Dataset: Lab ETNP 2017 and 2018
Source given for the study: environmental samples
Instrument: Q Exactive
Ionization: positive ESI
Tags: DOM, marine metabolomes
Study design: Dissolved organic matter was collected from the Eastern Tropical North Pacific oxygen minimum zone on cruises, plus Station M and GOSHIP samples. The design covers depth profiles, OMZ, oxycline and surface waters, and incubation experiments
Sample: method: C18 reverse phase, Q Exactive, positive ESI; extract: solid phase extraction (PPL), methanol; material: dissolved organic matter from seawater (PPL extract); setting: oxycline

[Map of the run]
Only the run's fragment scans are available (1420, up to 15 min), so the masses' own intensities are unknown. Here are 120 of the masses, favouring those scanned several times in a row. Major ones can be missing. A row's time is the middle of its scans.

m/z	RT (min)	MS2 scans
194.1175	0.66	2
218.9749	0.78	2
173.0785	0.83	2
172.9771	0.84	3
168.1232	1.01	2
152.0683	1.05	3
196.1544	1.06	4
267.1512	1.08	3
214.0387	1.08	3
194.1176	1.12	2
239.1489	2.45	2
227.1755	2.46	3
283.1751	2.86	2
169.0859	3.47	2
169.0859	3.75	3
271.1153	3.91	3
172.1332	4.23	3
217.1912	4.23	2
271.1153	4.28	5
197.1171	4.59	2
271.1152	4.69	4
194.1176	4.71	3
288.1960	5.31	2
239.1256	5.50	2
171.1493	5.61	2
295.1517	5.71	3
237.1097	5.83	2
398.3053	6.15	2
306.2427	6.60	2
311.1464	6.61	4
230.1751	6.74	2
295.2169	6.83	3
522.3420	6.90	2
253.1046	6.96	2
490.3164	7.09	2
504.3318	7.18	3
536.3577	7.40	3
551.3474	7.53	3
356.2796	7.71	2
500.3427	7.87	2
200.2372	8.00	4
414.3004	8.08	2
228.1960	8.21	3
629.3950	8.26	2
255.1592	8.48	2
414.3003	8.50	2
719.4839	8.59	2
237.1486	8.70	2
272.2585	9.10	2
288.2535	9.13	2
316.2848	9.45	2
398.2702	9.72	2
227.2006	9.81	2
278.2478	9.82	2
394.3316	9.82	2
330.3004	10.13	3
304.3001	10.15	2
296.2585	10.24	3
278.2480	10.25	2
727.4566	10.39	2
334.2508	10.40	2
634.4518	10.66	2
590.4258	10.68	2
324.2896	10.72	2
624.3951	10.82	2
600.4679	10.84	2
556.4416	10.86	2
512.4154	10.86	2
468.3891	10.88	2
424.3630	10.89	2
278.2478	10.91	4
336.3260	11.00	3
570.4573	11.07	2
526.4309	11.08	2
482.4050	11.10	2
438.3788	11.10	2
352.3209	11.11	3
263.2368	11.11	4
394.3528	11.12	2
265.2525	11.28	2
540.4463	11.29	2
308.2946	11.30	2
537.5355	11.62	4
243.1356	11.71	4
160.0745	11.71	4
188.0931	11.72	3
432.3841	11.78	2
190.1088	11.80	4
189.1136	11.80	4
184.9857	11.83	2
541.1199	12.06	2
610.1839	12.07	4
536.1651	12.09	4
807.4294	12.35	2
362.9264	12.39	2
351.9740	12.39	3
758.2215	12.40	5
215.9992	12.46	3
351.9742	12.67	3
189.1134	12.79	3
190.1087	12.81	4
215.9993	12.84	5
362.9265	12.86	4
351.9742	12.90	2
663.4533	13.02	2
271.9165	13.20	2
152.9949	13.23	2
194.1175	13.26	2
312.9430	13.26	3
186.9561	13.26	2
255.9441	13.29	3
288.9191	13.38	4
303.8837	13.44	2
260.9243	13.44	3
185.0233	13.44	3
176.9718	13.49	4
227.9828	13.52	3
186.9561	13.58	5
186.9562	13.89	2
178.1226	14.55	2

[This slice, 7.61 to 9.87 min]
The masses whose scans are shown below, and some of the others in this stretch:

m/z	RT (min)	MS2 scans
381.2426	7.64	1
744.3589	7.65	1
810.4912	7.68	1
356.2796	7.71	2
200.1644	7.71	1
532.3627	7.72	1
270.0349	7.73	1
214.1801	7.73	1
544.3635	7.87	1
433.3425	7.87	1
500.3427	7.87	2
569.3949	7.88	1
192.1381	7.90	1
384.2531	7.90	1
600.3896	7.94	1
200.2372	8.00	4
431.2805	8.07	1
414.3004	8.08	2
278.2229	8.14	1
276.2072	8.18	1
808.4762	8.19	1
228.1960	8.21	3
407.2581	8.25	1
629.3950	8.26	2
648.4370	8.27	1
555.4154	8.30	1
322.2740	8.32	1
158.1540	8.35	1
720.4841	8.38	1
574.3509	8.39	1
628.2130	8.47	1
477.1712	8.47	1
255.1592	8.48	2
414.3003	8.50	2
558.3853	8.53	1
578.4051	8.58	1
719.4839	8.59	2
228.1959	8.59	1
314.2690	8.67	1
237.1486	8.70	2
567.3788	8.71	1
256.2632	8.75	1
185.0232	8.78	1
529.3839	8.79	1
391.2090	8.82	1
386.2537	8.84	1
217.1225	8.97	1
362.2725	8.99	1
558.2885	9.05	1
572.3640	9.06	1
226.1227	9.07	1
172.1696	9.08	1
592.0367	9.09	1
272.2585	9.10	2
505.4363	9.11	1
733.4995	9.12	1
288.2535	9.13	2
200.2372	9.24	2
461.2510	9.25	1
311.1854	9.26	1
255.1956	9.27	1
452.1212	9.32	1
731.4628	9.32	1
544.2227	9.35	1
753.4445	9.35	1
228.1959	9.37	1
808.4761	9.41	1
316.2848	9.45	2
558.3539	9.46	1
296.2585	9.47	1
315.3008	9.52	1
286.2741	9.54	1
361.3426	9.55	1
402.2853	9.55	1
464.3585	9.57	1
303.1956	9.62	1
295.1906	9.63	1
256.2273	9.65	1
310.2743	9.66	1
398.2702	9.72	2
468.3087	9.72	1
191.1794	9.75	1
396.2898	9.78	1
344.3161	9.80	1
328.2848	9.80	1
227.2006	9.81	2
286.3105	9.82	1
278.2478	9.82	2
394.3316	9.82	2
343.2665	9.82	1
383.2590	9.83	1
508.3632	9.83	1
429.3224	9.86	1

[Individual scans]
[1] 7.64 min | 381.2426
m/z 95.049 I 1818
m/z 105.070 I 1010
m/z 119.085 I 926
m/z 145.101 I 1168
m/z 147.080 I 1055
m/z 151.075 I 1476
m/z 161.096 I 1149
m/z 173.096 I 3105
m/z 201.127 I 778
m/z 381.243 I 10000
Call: The ion is C25H33O3+.
Peaks: 381.243 C25H33O3+ precursor; 201.127 C14H17O+; 173.096 C12H13O+; 161.096 C11H13O+; 151.075 C9H11O2+; 147.080 C10H11O+; 145.101 C11H13+; 119.085 C9H11+; 105.070 C8H9+; 95.049 C6H7O+

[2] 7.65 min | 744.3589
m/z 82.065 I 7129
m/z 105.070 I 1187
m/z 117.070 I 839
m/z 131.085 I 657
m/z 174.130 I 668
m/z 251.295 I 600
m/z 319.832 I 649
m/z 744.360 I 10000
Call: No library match. Ranked ion formulas (unconfirmed): C39H54NO13+ 0.47. Low-mass fragments fit 131.085 C10H11+, 117.070 C9H9+, 105.070 C8H9+, 82.065 C5H8N+.

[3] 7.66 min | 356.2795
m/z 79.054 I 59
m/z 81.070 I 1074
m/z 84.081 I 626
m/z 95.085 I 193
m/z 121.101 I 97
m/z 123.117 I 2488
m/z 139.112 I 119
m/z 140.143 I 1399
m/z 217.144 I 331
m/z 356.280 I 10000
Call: The ion is C20H38NO4+. Likely class: Fatty Acyls.
Peaks: 356.280 C20H38NO4+ precursor; 217.144 C11H21O4+; 140.143 C9H18N+; 139.112 C9H15O+; 123.117 C9H15+; 95.085 C7H11+; 84.081 C5H10N+; 81.070 C6H9+

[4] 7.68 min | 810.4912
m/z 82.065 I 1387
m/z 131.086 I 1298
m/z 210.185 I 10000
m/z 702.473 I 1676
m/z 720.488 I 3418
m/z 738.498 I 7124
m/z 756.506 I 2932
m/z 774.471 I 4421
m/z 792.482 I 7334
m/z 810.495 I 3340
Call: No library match. No confident formula. Mass differences fit H2O to 792.482, 2 H2O to 774.471. Low-mass fragments fit 131.086 C10H11+, 82.065 C5H8N+.

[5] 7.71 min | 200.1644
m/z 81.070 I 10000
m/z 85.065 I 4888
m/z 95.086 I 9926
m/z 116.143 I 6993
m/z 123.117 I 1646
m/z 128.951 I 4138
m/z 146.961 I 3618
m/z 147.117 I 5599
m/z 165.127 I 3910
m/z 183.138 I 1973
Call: The ion is C11H22NO2+.
Peaks: 183.138 C11H19O2+ (NH3 lost); 165.127 C11H17O+ (H2O + NH3 lost); 147.117 C11H15+ (2 H2O + NH3 lost); 123.117 C9H15+ (C2H7NO2 lost); 116.143 C7H18N+ (C4H4O2 lost); 95.086 C7H11+; 85.065 C5H9O+; 81.070 C6H9+

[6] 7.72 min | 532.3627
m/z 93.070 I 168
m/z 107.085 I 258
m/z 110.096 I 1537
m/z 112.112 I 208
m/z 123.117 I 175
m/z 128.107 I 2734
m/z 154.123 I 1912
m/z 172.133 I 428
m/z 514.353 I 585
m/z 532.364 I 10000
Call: The ion is C31H50NO6+.
Peaks: 532.364 C31H50NO6+ precursor; 514.353 C31H48NO5+ (H2O lost); 172.133 C9H18NO2+; 154.123 C9H16NO+; 128.107 C7H14NO+; 123.117 C9H15+; 112.112 C7H14N+; 110.096 C7H12N+; 107.085 C8H11+; 93.070 C7H9+

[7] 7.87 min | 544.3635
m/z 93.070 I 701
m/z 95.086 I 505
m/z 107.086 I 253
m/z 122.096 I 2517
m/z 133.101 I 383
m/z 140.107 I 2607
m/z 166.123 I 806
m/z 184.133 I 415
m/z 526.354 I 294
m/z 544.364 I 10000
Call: The ion is C32H50NO6+.
Peaks: 544.364 C32H50NO6+ precursor; 526.354 C32H48NO5+ (H2O lost); 184.133 C10H18NO2+; 166.123 C10H16NO+; 140.107 C8H14NO+; 133.101 C10H13+; 122.096 C8H12N+; 107.086 C8H11+; 95.086 C7H11+; 93.070 C7H9+

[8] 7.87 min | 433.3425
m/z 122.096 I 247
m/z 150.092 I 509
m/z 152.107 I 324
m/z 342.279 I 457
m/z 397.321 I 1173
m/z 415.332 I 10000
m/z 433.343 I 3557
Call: The ion is C26H45N2O3+.
Peaks: 433.343 C26H45N2O3+ precursor; 415.332 C26H43N2O2+ (H2O lost); 397.321 C26H41N2O+ (2 H2O lost); 342.279 C23H36NO+ (C3H9NO2 lost); 150.092 C9H12NO+

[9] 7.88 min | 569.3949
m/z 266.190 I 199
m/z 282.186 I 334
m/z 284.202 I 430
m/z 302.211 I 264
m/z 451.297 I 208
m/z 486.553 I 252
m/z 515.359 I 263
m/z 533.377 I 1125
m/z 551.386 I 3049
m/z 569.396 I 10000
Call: Tentative composition C34H53N2O5+.
Peaks: 569.396 C34H53N2O5+ precursor; 551.386 C34H51N2O4+ (H2O lost); 451.297 C28H39N2O3+; 302.211 C19H28NO2+; 284.202 C19H26NO+; 282.186 C19H24NO+; 266.190 C19H24N+

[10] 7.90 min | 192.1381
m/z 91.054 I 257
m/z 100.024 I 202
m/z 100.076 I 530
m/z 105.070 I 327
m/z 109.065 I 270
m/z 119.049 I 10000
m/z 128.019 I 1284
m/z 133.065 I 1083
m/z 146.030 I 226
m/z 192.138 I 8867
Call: The ion is C12H18NO+. Likely class: Benzene and substituted derivatives.
Peaks: 192.138 C12H18NO+ precursor; 133.065 C9H9O+ (C3H9N lost); 119.049 C8H7O+ (C4H11N lost); 100.076 C5H10NO+ (C7H8 lost)

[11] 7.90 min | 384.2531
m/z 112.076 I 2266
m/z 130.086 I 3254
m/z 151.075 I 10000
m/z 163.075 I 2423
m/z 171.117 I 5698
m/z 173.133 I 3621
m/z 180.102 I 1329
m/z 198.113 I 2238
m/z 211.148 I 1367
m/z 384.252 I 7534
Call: The ion is C24H34NO3+.
Peaks: 384.252 C24H34NO3+ precursor; 211.148 C16H19+; 198.113 C10H16NO3+; 180.102 C10H14NO2+; 173.133 C13H17+; 171.117 C13H15+; 163.075 C10H11O2+; 151.075 C9H11O2+; 130.086 C6H12NO2+; 112.076 C6H10NO+

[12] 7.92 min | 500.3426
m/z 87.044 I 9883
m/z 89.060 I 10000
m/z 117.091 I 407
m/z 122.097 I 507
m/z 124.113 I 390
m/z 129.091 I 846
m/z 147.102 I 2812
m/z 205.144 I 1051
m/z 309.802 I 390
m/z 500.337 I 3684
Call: Likely formula C23H46O10 ([M+NH4]+, ion C23H50NO10+). Likely class: Organooxygen compounds.
Peaks: 500.337 C23H50NO10+ precursor; 205.144 C10H21O4+; 147.102 C7H15O3+; 129.091 C7H13O2+; 117.091 C6H13O2+; 89.060 C4H9O2+; 87.044 C4H7O2+

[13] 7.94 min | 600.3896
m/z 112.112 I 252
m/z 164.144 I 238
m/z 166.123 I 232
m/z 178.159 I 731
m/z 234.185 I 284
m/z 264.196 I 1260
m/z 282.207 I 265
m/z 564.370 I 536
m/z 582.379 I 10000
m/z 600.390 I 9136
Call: Likely formula C35H53NO7 ([M+H]+, ion C35H54NO7+).
Chance of each structure for C35H53NO7 [M+H]+: CNCCC1(C)C(=O)CCC23CCCCCC45CC(=O)C2=C(C(O)CC13)C4(C)C(O)CC5C(C)CC(O)C=C(C)C(=O)O, p=7%; CCCCC(O)C(O)C=CC1=C(CC(O)CO)C(CCCCCCC(=O)O)NC(C(C)O)CC#Cc2ccccc2CC1, p=7%; not listed, p=86%
Peaks: 600.390 C35H54NO7+ precursor; 582.379 C35H52NO6+ (H2O lost); 564.370 C35H50NO5+ (2 H2O lost); 264.196 C16H26NO2+; 178.159 C12H20N+

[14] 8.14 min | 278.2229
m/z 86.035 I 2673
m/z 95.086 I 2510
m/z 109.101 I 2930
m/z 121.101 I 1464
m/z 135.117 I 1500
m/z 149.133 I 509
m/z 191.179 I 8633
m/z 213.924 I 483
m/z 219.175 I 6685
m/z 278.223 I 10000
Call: Tentative composition C16H28N3O+.
Peaks: 278.223 C16H28N3O+ precursor; 219.175 C15H23O+ (CH5N3 lost); 191.179 C14H23+ (C2H5N3O lost); 149.133 C11H17+; 135.117 C10H15+; 121.101 C9H13+; 109.101 C8H13+; 95.086 C7H11+

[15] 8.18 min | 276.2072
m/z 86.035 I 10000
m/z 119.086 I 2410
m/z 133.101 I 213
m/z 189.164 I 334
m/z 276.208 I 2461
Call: Ion C16H26N3O+; neutral C16H25N3O, RDBE 6; structure open.
Peaks: 276.208 C16H26N3O+ precursor; 119.086 C9H11+

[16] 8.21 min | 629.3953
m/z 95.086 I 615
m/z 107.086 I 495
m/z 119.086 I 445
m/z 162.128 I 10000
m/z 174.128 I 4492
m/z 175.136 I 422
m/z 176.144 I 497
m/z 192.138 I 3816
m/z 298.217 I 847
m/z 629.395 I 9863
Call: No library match. Ranked ion formulas (unconfirmed): C39H53N2O5+ 0.41. Low-mass fragments fit 174.128 C12H16N+, 162.128 C11H16N+, 95.086 C7H11+.

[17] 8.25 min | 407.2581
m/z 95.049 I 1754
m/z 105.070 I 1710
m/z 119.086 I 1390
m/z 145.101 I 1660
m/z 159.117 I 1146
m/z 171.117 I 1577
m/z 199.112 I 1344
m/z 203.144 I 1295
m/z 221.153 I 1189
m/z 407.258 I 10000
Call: Tentative composition C27H35O3+.
Peaks: 407.258 C27H35O3+ precursor; 221.153 C14H21O2+; 203.144 C14H19O+; 199.112 C14H15O+; 171.117 C13H15+; 159.117 C12H15+; 145.101 C11H13+; 119.086 C9H11+; 105.070 C8H9+; 95.049 C6H7O+

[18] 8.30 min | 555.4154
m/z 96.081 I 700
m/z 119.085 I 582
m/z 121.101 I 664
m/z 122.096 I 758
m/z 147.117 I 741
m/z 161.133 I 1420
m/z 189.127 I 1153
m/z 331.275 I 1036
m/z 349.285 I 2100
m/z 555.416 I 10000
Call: Tentative composition C34H55N2O4+.
Peaks: 555.416 C34H55N2O4+ precursor; 349.285 C21H37N2O2+; 331.275 C21H35N2O+; 189.127 C13H17O+; 161.133 C12H17+; 147.117 C11H15+; 122.096 C8H12N+; 121.101 C9H13+; 119.085 C9H11+; 96.081 C6H10N+

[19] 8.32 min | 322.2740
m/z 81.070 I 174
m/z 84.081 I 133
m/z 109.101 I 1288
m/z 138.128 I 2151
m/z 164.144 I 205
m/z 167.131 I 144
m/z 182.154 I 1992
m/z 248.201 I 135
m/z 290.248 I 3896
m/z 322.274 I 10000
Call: Likely formula C20H35NO2 ([M+H]+, ion C20H36NO2+).
Peaks: 322.274 C20H36NO2+ precursor; 290.248 C19H32NO+ (CH4O lost); 182.154 C11H20NO+; 164.144 C11H18N+; 138.128 C9H16N+; 109.101 C8H13+; 81.070 C6H9+

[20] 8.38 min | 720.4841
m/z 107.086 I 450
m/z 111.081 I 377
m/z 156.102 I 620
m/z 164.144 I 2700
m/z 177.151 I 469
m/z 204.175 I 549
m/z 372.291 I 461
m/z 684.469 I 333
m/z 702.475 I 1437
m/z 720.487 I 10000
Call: Likely formula C44H65NO7 ([M+H]+, ion C44H66NO7+). Likely class: Azepines.
Chance of each structure for C44H65NO7 [M+H]+: C=C1CCCC2=NCC(C)C(C)CC23CCC(C2(C)C=C(C)C(=O)O2)=C(C)C3C=C(C)C(O)CC2OC3(CCC4(OC(CCC4(C)O)C1)O3)CC2C, p=48%; not listed, p=52%
Peaks: 720.487 C44H66NO7+ precursor; 702.475 C44H64NO6+ (H2O lost); 372.291 C24H38NO2+; 204.175 C14H22N+; 177.151 C12H19N+•; 164.144 C11H18N+; 156.102 C8H14NO2+; 111.081 C7H11O+; 107.086 C8H11+

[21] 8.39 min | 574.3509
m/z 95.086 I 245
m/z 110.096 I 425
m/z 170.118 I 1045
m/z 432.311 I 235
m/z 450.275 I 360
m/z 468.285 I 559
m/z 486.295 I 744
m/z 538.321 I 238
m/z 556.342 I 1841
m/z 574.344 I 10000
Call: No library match. No confident formula. Low-mass fragments fit 170.118 C9H16NO2+, 110.096 C7H12N+, 95.086 C7H11+.

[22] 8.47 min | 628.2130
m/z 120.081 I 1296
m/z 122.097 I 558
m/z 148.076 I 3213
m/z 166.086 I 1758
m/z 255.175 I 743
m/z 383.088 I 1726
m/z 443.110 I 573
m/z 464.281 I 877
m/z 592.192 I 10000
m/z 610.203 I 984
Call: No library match. Ranked ion formulas (unconfirmed): C30H34N3O12+ 0.36. Mass differences fit 2 H2O to 592.192. Low-mass fragments fit 122.097 C8H12N+, 120.081 C8H10N+.

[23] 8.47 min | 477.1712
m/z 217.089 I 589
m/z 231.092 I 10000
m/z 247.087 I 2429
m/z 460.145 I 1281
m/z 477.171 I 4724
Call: Likely formula C32H20N4O ([M+H]+, ion C32H21N4O+). Likely class: Indoles and derivatives.
Peaks: 477.171 C32H21N4O+ precursor; 460.145 C32H18N3O+ (NH3 lost); 247.087 C16H11N2O+; 231.092 C16H11N2+

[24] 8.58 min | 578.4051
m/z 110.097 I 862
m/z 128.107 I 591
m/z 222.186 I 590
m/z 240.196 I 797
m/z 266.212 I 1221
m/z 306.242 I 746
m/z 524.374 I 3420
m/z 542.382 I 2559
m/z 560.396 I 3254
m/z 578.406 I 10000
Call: Likely formula C33H55NO7 ([M+H]+, ion C33H56NO7+).
Peaks: 578.406 C33H56NO7+ precursor; 560.396 C33H54NO6+ (H2O lost); 542.382 C33H52NO5+ (2 H2O lost); 524.374 C33H50NO4+ (3 H2O lost); 266.212 C16H28NO2+; 240.196 C14H26NO2+; 128.107 C7H14NO+; 110.097 C7H12N+

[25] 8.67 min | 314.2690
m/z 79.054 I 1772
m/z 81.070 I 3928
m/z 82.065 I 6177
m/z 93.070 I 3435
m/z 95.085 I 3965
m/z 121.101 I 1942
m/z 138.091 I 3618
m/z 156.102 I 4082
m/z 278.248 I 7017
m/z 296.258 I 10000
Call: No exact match. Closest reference: SPB 17:1;O2 ([M+H]+ 286.2741), shifted by +27.9949 (+CO). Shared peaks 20, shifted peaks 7. That gives C18H35NO3 ([M+H]+). Treat the relationship as a lead only.
Peaks: 296.258 C18H34NO2+ (H2O lost); 278.248 C18H32NO+ (2 H2O lost); 138.091 C8H12NO+; 121.101 C9H13+; 95.085 C7H11+; 93.070 C7H9+; 82.065 C5H8N+; 81.070 C6H9+; 79.054 C6H7+

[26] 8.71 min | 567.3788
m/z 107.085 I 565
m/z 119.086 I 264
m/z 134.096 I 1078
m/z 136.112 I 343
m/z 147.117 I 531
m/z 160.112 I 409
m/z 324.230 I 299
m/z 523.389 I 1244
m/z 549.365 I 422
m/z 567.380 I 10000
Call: Level 4: C34H51N2O5+.
Peaks: 567.380 C34H51N2O5+ precursor; 523.389 C33H51N2O3+ (CO2 lost); 324.230 C19H32O4+•; 160.112 C11H14N+; 147.117 C11H15+; 136.112 C9H14N+; 134.096 C9H12N+; 119.086 C9H11+; 107.085 C8H11+

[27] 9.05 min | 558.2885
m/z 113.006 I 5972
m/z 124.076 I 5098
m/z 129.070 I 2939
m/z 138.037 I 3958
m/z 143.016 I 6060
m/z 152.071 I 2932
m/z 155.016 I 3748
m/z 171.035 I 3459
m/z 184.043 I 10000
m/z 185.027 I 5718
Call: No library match. Ranked ion formulas (unconfirmed): C31H44NO6S+ 0.78. Under C31H44NO6S+: assigned ions: 185.027 C8H9O3S+, 184.043 C8H10NO2S+, 155.016 C7H7O2S+, 152.071 C8H10NO2+, 143.016 C6H7O2S+, 138.037 C7H8NS+, 129.070 C10H9+, 124.076 C7H10NO+, 113.006 C5H5OS+.

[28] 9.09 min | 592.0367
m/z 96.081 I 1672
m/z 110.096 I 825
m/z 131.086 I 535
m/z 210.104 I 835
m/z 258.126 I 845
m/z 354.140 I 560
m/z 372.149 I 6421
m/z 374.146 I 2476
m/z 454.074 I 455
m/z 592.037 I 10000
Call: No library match. No confident formula. Low-mass fragments fit 131.086 C10H11+, 110.096 C7H12N+, 96.081 C6H10N+.

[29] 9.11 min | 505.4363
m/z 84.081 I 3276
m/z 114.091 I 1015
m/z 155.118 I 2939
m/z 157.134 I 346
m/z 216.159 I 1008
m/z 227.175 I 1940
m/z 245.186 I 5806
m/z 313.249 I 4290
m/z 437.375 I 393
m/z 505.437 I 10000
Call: Tentative composition C31H57N2O3+.
Peaks: 505.437 C31H57N2O3+ precursor; 437.375 C26H49N2O3+ (C5H8 lost); 313.249 C17H33N2O3+; 245.186 C12H25N2O3+; 227.175 C12H23N2O2+; 216.159 C11H22NO3+; 157.134 C8H17N2O+; 155.118 C8H15N2O+; 114.091 C6H12NO+; 84.081 C5H10N+

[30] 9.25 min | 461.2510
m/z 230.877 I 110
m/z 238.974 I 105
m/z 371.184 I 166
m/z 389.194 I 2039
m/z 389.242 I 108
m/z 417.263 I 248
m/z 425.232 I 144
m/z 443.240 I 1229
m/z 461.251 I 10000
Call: The ion is C24H38NaO7+.
Peaks: 461.251 C24H38NaO7+ precursor; 443.240 C24H36NaO6+ (H2O lost); 417.263 C23H38NaO5+ (CO2 lost); 389.194 C20H30NaO6+ (C4H8O lost); 371.184 C20H28NaO5+ (C4H10O2 lost)

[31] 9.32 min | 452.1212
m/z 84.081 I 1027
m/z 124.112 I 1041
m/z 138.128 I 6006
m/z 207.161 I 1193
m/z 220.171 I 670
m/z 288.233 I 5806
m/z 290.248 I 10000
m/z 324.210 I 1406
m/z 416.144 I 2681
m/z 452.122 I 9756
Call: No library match. No confident formula. Mass differences fit HCl to 416.144. Low-mass fragments fit 138.128 C9H16N+, 124.112 C8H14N+, 84.081 C5H10N+.

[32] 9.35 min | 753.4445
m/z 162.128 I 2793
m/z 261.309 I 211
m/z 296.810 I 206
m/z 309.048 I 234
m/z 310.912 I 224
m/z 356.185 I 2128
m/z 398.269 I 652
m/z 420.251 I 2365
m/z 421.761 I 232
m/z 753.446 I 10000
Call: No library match. Ranked ion formulas (unconfirmed): C44H62N2NaO7+ 0.27. Low-mass fragments fit 162.128 C11H16N+.

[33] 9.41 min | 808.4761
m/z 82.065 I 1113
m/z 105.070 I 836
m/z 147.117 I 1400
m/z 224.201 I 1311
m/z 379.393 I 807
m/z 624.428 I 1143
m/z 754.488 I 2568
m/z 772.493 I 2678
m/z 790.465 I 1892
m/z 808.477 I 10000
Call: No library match. No confident formula. Mass differences fit H2O to 790.465. Low-mass fragments fit 147.117 C11H15+, 105.070 C8H9+, 82.065 C5H8N+.

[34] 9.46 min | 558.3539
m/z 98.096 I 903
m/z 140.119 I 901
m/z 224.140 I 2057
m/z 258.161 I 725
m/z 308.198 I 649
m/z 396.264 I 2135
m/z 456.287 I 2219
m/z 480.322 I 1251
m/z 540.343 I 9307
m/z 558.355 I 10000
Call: Likely formula C31H47N3O6 ([M+H]+, ion C31H48N3O6+).
Peaks: 558.355 C31H48N3O6+ precursor; 540.343 C31H46N3O5+ (H2O lost); 480.322 C29H42N3O3+ (C2H6O3 lost); 456.287 C26H38N3O4+; 396.264 C24H34N3O2+; 258.161 C15H20N3O+; 224.140 C11H18N3O2+; 140.119 C7H14N3+; 98.096 C6H12N+

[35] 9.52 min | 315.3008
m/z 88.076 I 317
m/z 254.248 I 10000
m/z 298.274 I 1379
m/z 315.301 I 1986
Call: Likely formula C18H38N2O2 ([M+H]+, ion C18H39N2O2+).
Chance of each structure for C18H38N2O2 [M+H]+: N-[2-(2-hydroxyethylamino)ethyl]tetradecanamide, CCCCCCCCCCCCCC(=O)NCCNCCO, p=18%; not listed, p=82%
Peaks: 315.301 C18H39N2O2+ precursor; 298.274 C18H36NO2+ (NH3 lost); 254.248 C16H32NO+ (C2H7NO lost)

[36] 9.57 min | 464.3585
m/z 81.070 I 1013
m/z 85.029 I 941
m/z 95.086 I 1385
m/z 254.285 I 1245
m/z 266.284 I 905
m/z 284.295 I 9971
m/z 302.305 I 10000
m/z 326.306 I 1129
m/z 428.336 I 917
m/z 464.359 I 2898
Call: The ion is C24H50NO7+.
Peaks: 464.359 C24H50NO7+ precursor; 428.336 C24H46NO5+ (2 H2O lost); 326.306 C20H40NO2+; 302.305 C18H40NO2+; 284.295 C18H38NO+; 266.284 C18H36N+; 254.285 C17H36N+; 95.086 C7H11+; 85.029 C4H5O2+; 81.070 C6H9+

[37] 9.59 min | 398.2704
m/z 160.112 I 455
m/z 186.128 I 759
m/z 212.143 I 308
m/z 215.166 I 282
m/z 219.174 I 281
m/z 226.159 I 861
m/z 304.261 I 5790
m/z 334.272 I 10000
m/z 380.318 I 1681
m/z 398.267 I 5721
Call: Tentative composition C20H41NNaO3S+.
Peaks: 398.267 C20H41NNaO3S+ precursor; 334.272 C19H37NNaO2+ (CH4OS lost); 304.261 C18H35NNaO+ (C2H6O2S lost); 160.112 C11H14N+

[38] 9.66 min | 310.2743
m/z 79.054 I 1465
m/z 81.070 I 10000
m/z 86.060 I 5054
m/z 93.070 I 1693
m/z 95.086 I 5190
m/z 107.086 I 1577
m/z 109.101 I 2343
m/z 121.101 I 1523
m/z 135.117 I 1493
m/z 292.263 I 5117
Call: The ion is C19H36NO2+.
Peaks: 292.263 C19H34NO+ (H2O lost); 135.117 C10H15+; 121.101 C9H13+; 109.101 C8H13+; 107.086 C8H11+; 95.086 C7H11+; 93.070 C7H9+; 86.060 C4H8NO+; 81.070 C6H9+; 79.054 C6H7+

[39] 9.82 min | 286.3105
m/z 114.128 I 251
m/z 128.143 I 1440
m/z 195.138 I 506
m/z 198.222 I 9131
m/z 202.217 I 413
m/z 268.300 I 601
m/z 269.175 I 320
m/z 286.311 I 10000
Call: Likely formula C18H39NO ([M+H]+, ion C18H40NO+).
Peaks: 286.311 C18H40NO+ precursor; 268.300 C18H38N+ (H2O lost); 202.217 C12H28NO+ (C6H12 lost); 198.222 C13H28N+ (C5H12O lost); 128.143 C8H18N+

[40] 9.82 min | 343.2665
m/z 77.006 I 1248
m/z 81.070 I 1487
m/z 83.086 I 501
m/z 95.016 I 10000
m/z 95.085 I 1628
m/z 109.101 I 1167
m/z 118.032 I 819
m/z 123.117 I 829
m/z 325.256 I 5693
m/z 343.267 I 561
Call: Tentative composition C20H39O2S+.
Peaks: 343.267 C20H39O2S+ precursor; 325.256 C20H37OS+ (H2O lost); 123.117 C9H15+; 109.101 C8H13+; 95.085 C7H11+; 95.016 C2H7O2S+; 83.086 C6H11+; 81.070 C6H9+; 77.006 C2H5OS+

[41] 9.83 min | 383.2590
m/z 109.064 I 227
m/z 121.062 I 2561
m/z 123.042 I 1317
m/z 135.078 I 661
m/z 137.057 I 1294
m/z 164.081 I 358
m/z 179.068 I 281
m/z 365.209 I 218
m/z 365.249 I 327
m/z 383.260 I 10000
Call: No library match. No confident formula. Mass differences fit H2O to 365.249.

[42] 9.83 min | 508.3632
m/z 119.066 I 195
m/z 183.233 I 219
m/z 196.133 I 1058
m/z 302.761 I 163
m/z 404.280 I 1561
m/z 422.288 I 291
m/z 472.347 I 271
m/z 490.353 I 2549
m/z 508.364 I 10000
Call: Tentative composition C29H50NO6+.
Peaks: 508.364 C29H50NO6+ precursor; 490.353 C29H48NO5+ (H2O lost); 404.280 C24H38NO4+; 196.133 C11H18NO2+

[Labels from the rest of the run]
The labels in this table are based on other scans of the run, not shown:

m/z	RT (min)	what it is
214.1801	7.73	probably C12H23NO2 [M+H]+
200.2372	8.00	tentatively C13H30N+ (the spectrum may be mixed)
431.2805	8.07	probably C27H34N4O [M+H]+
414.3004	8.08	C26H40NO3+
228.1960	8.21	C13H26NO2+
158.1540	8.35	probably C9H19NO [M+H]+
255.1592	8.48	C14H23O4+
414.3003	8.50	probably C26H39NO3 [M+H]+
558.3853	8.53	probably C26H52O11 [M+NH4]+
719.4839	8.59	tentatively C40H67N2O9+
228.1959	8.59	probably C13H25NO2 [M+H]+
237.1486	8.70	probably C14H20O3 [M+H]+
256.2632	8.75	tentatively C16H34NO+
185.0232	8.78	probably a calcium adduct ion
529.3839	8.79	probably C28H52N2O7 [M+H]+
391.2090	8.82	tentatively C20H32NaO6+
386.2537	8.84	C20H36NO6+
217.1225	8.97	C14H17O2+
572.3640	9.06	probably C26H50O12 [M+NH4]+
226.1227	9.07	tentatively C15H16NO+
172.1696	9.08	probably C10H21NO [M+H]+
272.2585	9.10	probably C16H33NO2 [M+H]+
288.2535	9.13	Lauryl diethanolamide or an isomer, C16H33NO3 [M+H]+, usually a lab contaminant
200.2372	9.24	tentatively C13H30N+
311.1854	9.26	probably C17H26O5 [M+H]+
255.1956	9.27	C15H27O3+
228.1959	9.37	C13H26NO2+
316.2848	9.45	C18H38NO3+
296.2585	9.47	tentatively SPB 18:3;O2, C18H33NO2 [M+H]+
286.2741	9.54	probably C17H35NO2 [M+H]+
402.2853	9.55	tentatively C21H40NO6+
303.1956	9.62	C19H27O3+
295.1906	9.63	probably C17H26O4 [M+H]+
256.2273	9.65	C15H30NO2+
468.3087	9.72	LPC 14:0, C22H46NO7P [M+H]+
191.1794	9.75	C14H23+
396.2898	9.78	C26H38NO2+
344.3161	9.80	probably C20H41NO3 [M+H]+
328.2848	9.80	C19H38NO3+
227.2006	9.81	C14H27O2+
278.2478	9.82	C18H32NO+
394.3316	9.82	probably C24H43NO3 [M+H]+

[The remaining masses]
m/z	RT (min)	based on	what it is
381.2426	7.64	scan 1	C25H33O3+
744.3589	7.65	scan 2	unknown
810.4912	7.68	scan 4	unknown
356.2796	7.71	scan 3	C20H38NO4+
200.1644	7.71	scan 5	C11H22NO2+
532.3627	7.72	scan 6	C31H50NO6+
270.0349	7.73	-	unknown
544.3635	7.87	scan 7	C32H50NO6+
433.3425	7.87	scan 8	C26H45N2O3+
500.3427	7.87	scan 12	probably C23H46O10 [M+NH4]+
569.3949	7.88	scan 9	tentatively C34H53N2O5+
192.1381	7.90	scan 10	C12H18NO+
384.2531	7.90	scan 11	C24H34NO3+
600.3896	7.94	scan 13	probably C35H53NO7 [M+H]+
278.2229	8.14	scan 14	tentatively C16H28N3O+
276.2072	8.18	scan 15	C16H26N3O+
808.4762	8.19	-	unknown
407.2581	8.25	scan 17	tentatively C27H35O3+
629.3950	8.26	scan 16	unknown
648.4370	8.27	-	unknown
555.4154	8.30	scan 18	tentatively C34H55N2O4+
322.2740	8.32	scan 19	probably C20H35NO2 [M+H]+
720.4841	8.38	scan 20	probably C44H65NO7 [M+H]+
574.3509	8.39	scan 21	unknown
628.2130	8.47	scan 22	unknown
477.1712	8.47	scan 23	probably C32H20N4O [M+H]+
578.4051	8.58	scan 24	probably C33H55NO7 [M+H]+
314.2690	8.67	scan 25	probably C18H35NO3 [M+H]+
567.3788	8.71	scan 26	C34H51N2O5+
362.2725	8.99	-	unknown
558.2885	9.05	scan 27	unknown
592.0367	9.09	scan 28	unknown
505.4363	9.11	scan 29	tentatively C31H57N2O3+
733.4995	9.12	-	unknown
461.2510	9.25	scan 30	C24H38NaO7+
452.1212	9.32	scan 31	unknown
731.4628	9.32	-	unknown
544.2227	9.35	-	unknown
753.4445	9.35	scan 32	unknown
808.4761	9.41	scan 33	unknown
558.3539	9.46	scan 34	probably C31H47N3O6 [M+H]+
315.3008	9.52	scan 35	probably C18H38N2O2 [M+H]+
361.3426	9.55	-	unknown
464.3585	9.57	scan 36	C24H50NO7+
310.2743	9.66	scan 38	C19H36NO2+
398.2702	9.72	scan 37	tentatively C20H41NNaO3S+
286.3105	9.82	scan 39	probably C18H39NO [M+H]+
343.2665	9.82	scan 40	tentatively C20H39O2S+
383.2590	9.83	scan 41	unknown
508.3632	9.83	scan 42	tentatively C29H50NO6+
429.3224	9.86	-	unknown